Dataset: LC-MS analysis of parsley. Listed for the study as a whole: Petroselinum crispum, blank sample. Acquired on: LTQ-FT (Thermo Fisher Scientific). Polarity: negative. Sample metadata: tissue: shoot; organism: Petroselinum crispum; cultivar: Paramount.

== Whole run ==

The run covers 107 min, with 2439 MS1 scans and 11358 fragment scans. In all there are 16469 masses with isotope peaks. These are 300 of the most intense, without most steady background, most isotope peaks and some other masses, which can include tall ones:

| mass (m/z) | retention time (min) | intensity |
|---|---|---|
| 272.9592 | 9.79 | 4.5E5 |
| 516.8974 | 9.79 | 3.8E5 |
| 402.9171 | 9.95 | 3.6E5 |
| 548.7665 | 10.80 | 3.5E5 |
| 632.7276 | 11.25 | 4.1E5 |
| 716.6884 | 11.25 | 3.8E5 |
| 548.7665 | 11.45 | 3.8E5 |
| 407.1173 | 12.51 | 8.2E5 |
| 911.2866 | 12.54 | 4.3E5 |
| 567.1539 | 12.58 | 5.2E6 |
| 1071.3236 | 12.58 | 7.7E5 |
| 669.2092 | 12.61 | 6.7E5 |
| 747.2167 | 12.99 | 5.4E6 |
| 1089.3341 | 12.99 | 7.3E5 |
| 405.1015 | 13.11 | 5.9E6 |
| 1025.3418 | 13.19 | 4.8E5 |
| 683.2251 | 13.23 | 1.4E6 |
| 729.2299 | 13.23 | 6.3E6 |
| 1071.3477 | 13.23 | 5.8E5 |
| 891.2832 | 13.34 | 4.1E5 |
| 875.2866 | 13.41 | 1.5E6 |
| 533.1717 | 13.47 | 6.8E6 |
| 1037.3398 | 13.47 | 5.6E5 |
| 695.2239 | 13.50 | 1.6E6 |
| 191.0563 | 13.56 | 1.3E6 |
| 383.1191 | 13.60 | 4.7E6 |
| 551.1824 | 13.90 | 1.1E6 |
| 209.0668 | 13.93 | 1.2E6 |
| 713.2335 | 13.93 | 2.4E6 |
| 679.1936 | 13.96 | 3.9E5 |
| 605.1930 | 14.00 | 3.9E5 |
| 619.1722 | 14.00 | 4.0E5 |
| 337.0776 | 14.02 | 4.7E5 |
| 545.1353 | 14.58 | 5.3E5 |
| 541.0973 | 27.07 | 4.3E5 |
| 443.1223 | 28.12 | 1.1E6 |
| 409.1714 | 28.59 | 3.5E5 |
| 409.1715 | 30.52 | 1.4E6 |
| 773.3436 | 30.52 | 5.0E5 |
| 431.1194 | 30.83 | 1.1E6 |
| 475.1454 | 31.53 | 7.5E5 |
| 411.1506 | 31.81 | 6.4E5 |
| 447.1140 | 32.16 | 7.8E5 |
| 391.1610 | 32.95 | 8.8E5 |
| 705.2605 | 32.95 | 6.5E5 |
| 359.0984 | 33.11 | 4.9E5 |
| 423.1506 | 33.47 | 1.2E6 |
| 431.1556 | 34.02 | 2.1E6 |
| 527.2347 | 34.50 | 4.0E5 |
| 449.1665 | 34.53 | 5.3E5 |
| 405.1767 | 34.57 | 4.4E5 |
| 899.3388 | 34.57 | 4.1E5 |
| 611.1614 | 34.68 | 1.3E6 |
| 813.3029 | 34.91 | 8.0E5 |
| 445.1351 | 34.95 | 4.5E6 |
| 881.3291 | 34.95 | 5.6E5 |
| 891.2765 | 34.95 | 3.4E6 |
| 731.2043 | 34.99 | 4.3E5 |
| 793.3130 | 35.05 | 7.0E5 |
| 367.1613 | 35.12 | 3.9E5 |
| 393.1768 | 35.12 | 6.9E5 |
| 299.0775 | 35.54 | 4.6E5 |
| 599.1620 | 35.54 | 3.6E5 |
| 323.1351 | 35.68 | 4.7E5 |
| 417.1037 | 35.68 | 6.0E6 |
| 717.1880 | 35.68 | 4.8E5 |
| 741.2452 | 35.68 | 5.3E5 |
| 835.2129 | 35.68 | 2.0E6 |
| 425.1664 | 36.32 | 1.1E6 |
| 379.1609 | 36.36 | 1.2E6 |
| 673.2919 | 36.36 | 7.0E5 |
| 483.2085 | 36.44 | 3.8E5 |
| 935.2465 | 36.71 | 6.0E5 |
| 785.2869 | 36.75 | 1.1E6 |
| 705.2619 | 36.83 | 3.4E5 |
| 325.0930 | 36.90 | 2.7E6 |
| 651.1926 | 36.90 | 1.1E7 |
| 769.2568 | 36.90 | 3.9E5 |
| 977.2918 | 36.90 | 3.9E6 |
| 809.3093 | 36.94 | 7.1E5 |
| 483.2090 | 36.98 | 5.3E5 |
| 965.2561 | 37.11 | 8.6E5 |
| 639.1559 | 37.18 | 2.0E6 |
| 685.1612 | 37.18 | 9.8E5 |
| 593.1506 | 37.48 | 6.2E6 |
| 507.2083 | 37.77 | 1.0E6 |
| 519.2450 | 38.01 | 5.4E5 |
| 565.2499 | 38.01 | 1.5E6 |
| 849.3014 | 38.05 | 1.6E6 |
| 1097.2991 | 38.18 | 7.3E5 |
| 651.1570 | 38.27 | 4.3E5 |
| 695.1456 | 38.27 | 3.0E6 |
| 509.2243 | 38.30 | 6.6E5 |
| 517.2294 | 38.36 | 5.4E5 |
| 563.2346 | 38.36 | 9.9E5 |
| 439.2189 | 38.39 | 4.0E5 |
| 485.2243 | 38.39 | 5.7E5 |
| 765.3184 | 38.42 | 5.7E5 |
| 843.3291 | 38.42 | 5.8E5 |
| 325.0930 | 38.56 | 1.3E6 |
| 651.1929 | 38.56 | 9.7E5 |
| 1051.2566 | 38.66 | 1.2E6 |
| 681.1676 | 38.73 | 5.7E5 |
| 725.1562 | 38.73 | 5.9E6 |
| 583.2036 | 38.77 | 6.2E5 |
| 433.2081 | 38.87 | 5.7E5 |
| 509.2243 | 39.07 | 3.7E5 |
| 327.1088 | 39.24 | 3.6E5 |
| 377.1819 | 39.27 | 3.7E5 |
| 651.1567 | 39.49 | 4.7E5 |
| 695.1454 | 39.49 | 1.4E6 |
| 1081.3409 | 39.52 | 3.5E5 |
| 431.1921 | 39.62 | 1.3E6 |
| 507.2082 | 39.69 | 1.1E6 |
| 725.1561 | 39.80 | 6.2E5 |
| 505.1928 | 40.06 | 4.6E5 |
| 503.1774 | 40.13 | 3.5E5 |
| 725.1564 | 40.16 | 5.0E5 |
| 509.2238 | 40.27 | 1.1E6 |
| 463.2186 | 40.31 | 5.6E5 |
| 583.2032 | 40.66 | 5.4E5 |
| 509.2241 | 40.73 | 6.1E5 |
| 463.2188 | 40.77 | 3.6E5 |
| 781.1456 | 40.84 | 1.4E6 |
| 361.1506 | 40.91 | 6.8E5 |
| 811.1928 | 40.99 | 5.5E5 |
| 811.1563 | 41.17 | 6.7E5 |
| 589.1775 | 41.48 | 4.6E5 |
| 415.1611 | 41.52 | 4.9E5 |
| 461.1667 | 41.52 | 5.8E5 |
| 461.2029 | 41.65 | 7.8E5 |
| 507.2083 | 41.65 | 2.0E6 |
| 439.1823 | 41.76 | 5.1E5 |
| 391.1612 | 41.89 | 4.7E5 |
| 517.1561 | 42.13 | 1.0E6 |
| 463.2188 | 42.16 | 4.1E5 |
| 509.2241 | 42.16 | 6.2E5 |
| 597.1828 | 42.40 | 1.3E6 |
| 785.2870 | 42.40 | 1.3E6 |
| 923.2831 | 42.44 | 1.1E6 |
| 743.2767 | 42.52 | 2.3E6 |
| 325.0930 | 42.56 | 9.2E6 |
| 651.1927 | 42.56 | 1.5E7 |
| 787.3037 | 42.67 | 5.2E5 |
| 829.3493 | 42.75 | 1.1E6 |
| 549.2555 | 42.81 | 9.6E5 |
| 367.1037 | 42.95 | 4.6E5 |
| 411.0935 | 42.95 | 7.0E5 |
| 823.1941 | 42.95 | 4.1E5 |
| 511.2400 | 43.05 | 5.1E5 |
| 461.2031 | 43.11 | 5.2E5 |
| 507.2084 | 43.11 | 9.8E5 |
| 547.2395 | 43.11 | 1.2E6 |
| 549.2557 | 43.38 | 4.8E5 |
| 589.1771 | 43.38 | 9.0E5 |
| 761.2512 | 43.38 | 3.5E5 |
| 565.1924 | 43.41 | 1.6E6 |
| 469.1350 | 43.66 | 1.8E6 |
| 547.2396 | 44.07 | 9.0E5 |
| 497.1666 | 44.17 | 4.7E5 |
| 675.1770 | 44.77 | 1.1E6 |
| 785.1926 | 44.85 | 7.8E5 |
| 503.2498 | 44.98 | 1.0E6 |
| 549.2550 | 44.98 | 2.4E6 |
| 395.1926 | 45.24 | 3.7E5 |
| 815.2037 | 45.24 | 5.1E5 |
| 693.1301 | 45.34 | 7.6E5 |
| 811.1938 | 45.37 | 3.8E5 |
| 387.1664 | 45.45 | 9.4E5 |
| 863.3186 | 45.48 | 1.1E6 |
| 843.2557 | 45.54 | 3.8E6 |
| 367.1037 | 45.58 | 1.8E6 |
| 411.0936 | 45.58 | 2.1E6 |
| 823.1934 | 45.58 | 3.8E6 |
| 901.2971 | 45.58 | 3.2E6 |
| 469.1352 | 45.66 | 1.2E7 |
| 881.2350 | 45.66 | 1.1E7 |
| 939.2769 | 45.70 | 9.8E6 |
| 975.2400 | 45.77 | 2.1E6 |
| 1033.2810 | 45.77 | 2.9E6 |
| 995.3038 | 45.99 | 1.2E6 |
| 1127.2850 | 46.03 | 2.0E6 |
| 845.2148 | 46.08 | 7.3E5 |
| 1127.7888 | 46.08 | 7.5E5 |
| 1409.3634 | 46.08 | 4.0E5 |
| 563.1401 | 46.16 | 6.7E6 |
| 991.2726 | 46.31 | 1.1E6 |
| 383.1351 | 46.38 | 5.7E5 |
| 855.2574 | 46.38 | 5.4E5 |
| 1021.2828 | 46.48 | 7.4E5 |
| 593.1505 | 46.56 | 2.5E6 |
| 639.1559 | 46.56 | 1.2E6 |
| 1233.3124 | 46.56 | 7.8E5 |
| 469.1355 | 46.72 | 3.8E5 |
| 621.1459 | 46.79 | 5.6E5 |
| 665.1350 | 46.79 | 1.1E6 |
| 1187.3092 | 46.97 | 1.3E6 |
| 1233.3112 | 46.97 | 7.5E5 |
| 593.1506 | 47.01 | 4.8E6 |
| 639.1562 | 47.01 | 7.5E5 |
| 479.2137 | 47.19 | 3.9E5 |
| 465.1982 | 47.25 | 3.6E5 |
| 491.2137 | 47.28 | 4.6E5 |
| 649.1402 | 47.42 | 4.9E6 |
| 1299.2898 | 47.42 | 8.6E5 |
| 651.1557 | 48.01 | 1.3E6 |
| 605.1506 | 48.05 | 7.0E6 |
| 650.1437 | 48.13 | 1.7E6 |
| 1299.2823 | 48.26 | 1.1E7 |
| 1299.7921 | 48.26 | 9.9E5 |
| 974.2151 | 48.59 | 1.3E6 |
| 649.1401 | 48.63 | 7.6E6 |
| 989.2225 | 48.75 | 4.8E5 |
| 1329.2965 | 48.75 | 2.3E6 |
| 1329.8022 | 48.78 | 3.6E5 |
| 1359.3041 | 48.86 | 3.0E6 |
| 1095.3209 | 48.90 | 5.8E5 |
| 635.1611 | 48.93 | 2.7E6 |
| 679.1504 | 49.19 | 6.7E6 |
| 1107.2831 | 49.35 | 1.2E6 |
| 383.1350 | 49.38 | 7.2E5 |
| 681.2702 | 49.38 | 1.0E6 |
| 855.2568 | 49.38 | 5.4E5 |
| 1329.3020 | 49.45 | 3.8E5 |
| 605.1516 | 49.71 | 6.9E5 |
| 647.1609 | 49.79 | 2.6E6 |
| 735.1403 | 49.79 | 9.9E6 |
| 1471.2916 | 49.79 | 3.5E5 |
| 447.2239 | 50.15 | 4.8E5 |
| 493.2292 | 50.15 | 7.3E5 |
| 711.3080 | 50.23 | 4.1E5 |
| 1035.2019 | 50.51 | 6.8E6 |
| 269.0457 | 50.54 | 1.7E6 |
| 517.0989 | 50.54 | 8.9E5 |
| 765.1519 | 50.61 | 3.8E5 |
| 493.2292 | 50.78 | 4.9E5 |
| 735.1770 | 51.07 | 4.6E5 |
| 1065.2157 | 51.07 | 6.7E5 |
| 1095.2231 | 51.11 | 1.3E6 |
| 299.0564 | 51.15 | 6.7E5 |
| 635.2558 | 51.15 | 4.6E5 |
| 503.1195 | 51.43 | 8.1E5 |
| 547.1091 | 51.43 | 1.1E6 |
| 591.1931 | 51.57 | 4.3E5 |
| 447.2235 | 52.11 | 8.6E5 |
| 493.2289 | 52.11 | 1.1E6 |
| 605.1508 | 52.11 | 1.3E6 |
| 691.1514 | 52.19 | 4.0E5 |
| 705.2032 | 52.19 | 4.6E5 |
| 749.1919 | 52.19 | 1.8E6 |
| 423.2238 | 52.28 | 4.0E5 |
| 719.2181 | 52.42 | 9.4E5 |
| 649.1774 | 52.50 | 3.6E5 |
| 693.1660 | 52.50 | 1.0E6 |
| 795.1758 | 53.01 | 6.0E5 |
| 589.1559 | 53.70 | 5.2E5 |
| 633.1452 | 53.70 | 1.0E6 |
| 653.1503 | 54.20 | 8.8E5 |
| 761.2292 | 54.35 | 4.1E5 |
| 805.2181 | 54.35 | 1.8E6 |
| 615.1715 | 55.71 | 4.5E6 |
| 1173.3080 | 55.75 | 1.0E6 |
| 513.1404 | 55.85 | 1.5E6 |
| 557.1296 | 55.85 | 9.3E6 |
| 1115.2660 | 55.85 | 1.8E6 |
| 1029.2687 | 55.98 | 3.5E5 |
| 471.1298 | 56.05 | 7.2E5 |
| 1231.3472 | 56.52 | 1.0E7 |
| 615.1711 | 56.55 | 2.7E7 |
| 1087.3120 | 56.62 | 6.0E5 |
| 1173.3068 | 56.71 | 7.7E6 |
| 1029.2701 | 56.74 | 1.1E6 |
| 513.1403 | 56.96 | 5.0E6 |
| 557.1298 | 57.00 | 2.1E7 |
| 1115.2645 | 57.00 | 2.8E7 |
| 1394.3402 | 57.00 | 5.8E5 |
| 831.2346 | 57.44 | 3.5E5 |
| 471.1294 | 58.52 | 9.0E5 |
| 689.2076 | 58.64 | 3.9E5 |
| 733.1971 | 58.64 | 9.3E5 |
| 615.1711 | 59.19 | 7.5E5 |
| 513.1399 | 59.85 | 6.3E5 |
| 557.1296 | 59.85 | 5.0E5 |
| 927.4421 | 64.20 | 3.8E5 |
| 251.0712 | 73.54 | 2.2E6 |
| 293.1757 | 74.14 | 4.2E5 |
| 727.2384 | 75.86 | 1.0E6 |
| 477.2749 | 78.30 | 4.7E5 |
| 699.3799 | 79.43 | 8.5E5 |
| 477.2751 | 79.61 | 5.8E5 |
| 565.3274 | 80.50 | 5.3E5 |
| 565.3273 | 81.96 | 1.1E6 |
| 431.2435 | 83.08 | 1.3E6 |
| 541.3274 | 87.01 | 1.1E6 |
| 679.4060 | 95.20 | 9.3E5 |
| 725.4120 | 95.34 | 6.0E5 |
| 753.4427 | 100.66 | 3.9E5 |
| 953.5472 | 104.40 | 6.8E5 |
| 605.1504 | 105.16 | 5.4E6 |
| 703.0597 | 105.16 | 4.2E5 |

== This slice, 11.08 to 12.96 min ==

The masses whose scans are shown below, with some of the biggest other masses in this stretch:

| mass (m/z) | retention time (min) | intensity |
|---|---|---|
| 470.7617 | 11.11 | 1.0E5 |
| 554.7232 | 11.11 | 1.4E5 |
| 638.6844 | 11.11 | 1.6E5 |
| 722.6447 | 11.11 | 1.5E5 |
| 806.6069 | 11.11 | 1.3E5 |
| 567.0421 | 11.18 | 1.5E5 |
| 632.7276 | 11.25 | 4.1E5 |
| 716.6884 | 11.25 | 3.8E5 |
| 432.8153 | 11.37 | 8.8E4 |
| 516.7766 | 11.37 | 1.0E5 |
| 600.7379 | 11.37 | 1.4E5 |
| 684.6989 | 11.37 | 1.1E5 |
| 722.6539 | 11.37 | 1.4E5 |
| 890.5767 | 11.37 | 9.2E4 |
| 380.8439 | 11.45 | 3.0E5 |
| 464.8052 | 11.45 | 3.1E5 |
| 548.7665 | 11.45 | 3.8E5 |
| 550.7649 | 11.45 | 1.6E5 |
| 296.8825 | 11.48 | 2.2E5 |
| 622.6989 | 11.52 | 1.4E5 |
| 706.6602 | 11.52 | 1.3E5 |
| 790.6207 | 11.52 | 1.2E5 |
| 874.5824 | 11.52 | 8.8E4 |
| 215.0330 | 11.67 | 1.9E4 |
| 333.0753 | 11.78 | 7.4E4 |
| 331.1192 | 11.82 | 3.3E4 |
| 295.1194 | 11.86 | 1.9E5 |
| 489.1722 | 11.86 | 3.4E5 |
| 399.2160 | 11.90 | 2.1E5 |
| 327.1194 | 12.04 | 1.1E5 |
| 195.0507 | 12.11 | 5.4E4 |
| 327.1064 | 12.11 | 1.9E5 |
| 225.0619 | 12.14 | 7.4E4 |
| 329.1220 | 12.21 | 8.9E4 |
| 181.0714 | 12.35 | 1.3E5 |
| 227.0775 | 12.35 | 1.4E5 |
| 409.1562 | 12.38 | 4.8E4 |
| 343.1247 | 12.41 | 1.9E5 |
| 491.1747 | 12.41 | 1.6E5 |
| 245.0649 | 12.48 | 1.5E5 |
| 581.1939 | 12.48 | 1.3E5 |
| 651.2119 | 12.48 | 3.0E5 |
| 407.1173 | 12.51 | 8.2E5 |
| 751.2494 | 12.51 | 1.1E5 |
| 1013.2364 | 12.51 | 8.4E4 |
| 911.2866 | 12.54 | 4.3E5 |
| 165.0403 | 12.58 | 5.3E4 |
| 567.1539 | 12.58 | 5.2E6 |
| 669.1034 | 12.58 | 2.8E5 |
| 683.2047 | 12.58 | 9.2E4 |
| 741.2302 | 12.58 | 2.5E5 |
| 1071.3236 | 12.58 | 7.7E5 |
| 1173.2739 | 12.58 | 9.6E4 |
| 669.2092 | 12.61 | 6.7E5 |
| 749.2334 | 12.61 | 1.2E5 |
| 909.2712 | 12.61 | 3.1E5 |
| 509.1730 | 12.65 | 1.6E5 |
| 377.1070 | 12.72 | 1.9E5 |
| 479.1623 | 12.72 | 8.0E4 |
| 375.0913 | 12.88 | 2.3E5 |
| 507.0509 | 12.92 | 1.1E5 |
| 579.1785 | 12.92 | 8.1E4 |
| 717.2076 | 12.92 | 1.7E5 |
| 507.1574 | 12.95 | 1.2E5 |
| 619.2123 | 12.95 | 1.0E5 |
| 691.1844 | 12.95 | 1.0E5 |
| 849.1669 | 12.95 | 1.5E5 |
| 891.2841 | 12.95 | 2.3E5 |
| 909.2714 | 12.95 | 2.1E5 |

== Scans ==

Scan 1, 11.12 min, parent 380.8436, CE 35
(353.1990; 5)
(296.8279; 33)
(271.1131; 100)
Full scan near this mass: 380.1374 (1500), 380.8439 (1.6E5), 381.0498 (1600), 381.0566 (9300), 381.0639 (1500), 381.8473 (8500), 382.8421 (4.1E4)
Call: Likely inorganic or metal-containing ion. A better scan would help confirm this. (p = 0.78)

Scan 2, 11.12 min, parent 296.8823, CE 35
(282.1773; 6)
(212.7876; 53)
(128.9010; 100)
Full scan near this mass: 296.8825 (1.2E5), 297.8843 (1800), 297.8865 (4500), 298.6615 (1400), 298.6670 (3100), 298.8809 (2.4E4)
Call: Likely inorganic or metal-containing ion. (p = 0.65)

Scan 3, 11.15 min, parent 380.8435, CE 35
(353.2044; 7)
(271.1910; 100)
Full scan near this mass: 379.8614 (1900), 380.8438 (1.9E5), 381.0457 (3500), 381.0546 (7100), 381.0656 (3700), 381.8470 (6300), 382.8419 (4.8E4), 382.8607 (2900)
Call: Likely inorganic or metal-containing ion. A better scan would help confirm this. (p = 0.78)

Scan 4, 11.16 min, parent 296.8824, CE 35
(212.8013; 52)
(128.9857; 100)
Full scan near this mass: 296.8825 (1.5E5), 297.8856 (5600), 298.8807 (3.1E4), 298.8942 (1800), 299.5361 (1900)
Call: Likely inorganic or metal-containing ion. (p = 0.65)

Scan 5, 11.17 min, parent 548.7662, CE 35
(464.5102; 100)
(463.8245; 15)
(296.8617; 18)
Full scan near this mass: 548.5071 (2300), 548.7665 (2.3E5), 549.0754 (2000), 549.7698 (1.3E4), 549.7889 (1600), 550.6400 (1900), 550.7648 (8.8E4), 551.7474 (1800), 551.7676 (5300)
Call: Likely inorganic or metal-containing ion. (p = 0.65)

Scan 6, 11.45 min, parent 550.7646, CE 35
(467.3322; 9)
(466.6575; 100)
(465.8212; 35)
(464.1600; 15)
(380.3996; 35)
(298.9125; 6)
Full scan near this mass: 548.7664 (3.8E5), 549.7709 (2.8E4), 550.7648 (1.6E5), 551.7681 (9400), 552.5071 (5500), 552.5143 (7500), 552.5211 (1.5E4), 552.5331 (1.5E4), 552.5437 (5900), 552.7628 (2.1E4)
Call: Likely inorganic or metal-containing ion. (p = 0.65)

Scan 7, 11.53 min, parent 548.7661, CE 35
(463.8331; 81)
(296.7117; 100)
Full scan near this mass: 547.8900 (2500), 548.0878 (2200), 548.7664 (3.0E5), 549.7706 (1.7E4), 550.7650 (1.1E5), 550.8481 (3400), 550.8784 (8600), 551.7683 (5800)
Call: Likely inorganic or metal-containing ion. (p = 0.65)

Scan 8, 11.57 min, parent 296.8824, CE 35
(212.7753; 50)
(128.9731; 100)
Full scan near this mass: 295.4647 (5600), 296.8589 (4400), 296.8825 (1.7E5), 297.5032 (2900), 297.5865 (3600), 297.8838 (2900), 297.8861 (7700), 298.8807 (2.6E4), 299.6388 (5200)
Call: Likely inorganic or metal-containing ion. A better scan would help confirm this. (p = 0.78)

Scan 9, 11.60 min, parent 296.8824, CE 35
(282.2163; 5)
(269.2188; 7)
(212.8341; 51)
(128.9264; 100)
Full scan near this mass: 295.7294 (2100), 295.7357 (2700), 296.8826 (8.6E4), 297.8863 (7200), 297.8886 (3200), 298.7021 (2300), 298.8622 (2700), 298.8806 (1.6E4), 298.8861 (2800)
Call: Likely inorganic or metal-containing ion. (p = 0.65)

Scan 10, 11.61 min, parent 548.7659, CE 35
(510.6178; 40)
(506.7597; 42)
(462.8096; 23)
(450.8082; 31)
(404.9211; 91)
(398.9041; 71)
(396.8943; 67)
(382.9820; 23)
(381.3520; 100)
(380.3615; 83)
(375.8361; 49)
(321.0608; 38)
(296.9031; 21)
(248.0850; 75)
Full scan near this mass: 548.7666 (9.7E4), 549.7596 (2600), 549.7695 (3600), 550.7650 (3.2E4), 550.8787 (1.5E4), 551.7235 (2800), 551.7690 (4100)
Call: Likely inorganic or metal-containing ion. (p = 0.65)

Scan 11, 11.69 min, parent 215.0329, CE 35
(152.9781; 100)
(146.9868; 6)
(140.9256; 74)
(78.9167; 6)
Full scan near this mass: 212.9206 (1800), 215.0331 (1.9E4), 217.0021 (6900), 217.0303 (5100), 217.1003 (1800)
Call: Best ion formula, uncertain: C5H12O7P-. Much of the strong signal is not assigned to this ion.

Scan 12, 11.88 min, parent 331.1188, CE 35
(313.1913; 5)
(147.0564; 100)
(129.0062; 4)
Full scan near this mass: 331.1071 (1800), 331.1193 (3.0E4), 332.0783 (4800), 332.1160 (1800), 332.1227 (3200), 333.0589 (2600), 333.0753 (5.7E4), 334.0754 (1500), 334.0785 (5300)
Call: Candidate ion formulas, none certain: C10H25N2O6P2-, score 0.12. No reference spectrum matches.

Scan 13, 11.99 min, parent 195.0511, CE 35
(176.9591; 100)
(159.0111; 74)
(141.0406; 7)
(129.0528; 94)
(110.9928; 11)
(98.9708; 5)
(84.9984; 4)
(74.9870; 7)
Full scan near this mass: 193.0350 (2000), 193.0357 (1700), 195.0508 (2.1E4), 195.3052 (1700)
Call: Best ion formula, uncertain: C6H11O7-. A better scan would help confirm this. Much of the strong signal is not assigned to this ion.

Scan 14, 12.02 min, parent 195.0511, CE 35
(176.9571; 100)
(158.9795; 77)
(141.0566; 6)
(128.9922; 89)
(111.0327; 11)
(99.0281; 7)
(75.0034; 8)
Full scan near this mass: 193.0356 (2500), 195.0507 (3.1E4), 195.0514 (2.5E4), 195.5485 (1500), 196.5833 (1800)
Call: Best ion formula, uncertain: C6H11O7-. A better scan would help confirm this. Much of the strong signal is not assigned to this ion.

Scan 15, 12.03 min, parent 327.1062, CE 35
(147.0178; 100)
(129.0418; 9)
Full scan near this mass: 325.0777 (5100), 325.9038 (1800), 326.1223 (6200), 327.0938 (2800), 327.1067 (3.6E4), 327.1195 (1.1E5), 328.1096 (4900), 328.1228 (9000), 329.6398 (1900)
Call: No formula scored well. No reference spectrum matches. The spectrum may be mixed.

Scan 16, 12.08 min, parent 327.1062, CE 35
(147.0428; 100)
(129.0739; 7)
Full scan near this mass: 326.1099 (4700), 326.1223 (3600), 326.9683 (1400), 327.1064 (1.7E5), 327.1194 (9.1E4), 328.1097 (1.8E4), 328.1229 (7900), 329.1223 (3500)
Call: Neutral losses: C6H12O6 to 147.0428. No formula scored well. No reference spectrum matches.

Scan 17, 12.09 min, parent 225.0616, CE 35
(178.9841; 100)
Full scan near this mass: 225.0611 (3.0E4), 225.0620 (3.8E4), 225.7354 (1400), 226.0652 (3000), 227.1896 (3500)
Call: Best ion formula, uncertain: C7H13O8-. Much of the strong signal is not assigned to this ion.

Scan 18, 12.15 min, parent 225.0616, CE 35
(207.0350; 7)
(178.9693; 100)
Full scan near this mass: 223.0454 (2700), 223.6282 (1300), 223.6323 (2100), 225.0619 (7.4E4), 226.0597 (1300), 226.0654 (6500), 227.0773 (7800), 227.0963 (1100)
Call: Best ion formula, uncertain: C7H13O8-. A better scan would help confirm this. Much of the strong signal is not assigned to this ion.

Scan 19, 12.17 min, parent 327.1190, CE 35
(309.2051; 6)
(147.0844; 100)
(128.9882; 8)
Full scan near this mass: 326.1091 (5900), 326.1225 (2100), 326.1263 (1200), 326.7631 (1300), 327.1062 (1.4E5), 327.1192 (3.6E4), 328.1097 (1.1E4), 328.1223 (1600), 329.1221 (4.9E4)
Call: Candidate ion formulas, none certain: C17H24ClO2S-, score 0.28. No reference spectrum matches. The spectrum may be mixed.

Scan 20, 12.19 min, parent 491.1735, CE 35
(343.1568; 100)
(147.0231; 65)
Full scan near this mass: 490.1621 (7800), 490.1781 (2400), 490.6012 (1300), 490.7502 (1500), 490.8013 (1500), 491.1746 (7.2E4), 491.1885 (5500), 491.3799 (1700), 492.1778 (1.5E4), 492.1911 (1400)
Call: Candidate ion formulas, none certain: C24H26F3N4O2S-, score 0.28. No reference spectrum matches.

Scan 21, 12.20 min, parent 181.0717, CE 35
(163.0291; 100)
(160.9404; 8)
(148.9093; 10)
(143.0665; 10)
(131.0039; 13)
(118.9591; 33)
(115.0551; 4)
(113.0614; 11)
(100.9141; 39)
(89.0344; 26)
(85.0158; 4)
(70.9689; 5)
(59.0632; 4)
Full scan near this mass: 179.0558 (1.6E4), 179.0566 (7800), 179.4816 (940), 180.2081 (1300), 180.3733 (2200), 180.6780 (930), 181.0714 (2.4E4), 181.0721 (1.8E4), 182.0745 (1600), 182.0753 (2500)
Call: Best ion formula, uncertain: C6H13O6-. A better scan would help confirm this. Much of the strong signal is not assigned to this ion.

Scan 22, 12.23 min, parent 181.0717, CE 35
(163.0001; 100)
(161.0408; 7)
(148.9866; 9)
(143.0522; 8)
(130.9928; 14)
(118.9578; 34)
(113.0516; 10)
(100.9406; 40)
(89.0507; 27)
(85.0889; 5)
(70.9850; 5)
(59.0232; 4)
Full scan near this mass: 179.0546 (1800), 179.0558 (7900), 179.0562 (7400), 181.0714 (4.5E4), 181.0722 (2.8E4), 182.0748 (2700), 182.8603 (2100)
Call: Best ion formula, uncertain: C6H13O6-. Much of the strong signal is not assigned to this ion.

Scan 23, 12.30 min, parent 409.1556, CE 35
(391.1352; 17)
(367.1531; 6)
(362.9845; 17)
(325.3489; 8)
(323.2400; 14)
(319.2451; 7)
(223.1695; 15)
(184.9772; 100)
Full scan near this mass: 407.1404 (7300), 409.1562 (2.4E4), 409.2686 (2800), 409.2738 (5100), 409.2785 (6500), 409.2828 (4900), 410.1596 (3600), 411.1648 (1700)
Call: Candidate ion formulas, none certain: C17H31O7P2-, score 0.24. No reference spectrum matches.

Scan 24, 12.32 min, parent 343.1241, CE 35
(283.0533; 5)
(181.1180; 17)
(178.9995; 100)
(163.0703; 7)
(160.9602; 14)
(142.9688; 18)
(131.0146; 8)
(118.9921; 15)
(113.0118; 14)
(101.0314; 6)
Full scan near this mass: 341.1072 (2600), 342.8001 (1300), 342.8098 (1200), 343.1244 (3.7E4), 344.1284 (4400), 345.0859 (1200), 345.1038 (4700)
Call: Best ion formula, uncertain: C12H23O11-. A better scan would help confirm this. (p = 0.70)

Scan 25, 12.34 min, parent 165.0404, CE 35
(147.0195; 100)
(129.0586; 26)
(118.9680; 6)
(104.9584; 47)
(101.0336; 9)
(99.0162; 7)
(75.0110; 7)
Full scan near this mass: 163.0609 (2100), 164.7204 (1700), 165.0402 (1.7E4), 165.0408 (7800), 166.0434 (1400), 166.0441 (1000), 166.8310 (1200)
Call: Best ion formula, uncertain: C5H9O6-. Much of the strong signal is not assigned to this ion.

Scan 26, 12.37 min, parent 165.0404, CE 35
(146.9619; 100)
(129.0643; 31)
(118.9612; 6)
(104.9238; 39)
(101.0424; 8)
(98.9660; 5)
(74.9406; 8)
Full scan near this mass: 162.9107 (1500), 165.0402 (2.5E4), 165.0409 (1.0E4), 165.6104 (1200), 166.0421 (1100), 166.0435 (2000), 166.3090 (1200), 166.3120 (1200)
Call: Best ion formula, uncertain: C5H9O6-. Much of the strong signal is not assigned to this ion.

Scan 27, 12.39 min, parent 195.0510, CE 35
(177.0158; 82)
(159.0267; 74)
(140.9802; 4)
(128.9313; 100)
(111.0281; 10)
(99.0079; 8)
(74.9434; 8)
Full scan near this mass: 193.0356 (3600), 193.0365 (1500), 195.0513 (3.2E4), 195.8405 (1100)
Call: Best ion formula, uncertain: C6H11O7-. Much of the strong signal is not assigned to this ion.

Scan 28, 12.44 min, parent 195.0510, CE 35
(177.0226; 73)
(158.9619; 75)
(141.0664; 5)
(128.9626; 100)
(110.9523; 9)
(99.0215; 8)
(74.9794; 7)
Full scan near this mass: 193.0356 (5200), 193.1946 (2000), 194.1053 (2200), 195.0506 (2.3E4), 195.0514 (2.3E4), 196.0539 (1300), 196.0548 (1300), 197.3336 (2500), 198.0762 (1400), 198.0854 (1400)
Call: Ion formula C6H11O7-; adduct and structure open. A better scan would help confirm this. Much of the strong signal is not assigned to this ion.

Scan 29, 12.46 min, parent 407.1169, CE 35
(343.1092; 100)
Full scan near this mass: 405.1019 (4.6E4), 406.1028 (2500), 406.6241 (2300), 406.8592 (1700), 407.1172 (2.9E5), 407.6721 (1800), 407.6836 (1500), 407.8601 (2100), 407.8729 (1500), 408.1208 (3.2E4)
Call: Best ion formula, uncertain: C20H23O7S-. A better scan would help confirm this. Much of the strong signal is not assigned to this ion.

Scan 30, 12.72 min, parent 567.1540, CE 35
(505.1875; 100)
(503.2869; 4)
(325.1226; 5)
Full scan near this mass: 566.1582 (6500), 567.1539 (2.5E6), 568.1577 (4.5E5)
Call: Candidate ion formulas, none certain: C33H25F2N2O3S-, score 0.36. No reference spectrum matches.

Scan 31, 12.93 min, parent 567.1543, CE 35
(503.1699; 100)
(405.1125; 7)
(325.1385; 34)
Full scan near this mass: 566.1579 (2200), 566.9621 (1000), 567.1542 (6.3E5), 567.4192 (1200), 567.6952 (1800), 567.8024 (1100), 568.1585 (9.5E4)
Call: Candidate ion formulas, none certain: C36H24FN2O2S-, score 0.35. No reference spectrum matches.

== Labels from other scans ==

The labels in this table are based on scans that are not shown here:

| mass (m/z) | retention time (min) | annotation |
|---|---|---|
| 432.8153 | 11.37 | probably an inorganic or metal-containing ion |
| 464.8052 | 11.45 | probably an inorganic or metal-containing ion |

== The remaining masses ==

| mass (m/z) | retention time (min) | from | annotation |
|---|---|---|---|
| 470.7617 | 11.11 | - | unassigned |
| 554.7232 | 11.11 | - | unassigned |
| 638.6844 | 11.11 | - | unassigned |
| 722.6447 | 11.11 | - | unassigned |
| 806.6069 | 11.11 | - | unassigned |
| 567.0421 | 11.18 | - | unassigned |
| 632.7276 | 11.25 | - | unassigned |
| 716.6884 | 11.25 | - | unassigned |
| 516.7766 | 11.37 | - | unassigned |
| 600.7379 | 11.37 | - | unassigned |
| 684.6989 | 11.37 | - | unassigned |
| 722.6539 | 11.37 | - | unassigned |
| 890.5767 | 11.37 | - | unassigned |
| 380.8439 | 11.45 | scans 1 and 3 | probably an inorganic or metal-containing ion |
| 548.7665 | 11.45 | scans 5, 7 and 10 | probably an inorganic or metal-containing ion |
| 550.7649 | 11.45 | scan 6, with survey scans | probably an isotope peak of 548.7665 |
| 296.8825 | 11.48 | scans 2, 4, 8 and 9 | probably an inorganic or metal-containing ion |
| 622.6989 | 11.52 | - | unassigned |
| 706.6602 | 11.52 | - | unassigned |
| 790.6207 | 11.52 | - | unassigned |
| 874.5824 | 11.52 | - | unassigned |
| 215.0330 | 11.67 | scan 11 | tentatively C5H12O7P- (the spectrum may be mixed) |
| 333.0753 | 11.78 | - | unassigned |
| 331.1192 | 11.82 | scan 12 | unassigned |
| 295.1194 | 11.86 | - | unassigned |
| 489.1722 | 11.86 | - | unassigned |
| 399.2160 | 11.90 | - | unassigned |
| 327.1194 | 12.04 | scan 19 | unassigned |
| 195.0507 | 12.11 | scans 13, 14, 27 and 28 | tentatively C6H11O7- (the spectrum may be mixed) |
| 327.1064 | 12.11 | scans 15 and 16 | unassigned |
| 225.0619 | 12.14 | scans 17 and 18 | tentatively C7H13O8- (the spectrum may be mixed) |
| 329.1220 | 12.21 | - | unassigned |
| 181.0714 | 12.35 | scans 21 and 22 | tentatively C6H13O6- (the spectrum may be mixed) |
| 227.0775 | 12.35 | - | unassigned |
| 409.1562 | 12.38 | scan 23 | unassigned |
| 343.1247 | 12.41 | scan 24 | tentatively C12H23O11- |
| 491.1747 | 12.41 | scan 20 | unassigned |
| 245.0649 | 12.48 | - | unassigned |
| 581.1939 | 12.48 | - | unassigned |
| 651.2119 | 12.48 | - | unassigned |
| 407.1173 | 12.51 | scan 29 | tentatively C20H23O7S- (the spectrum may be mixed) |
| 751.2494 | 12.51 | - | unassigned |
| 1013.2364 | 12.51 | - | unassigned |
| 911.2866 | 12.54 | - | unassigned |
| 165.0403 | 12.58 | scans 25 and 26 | tentatively C5H9O6- (the spectrum may be mixed) |
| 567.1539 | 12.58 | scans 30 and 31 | unassigned |
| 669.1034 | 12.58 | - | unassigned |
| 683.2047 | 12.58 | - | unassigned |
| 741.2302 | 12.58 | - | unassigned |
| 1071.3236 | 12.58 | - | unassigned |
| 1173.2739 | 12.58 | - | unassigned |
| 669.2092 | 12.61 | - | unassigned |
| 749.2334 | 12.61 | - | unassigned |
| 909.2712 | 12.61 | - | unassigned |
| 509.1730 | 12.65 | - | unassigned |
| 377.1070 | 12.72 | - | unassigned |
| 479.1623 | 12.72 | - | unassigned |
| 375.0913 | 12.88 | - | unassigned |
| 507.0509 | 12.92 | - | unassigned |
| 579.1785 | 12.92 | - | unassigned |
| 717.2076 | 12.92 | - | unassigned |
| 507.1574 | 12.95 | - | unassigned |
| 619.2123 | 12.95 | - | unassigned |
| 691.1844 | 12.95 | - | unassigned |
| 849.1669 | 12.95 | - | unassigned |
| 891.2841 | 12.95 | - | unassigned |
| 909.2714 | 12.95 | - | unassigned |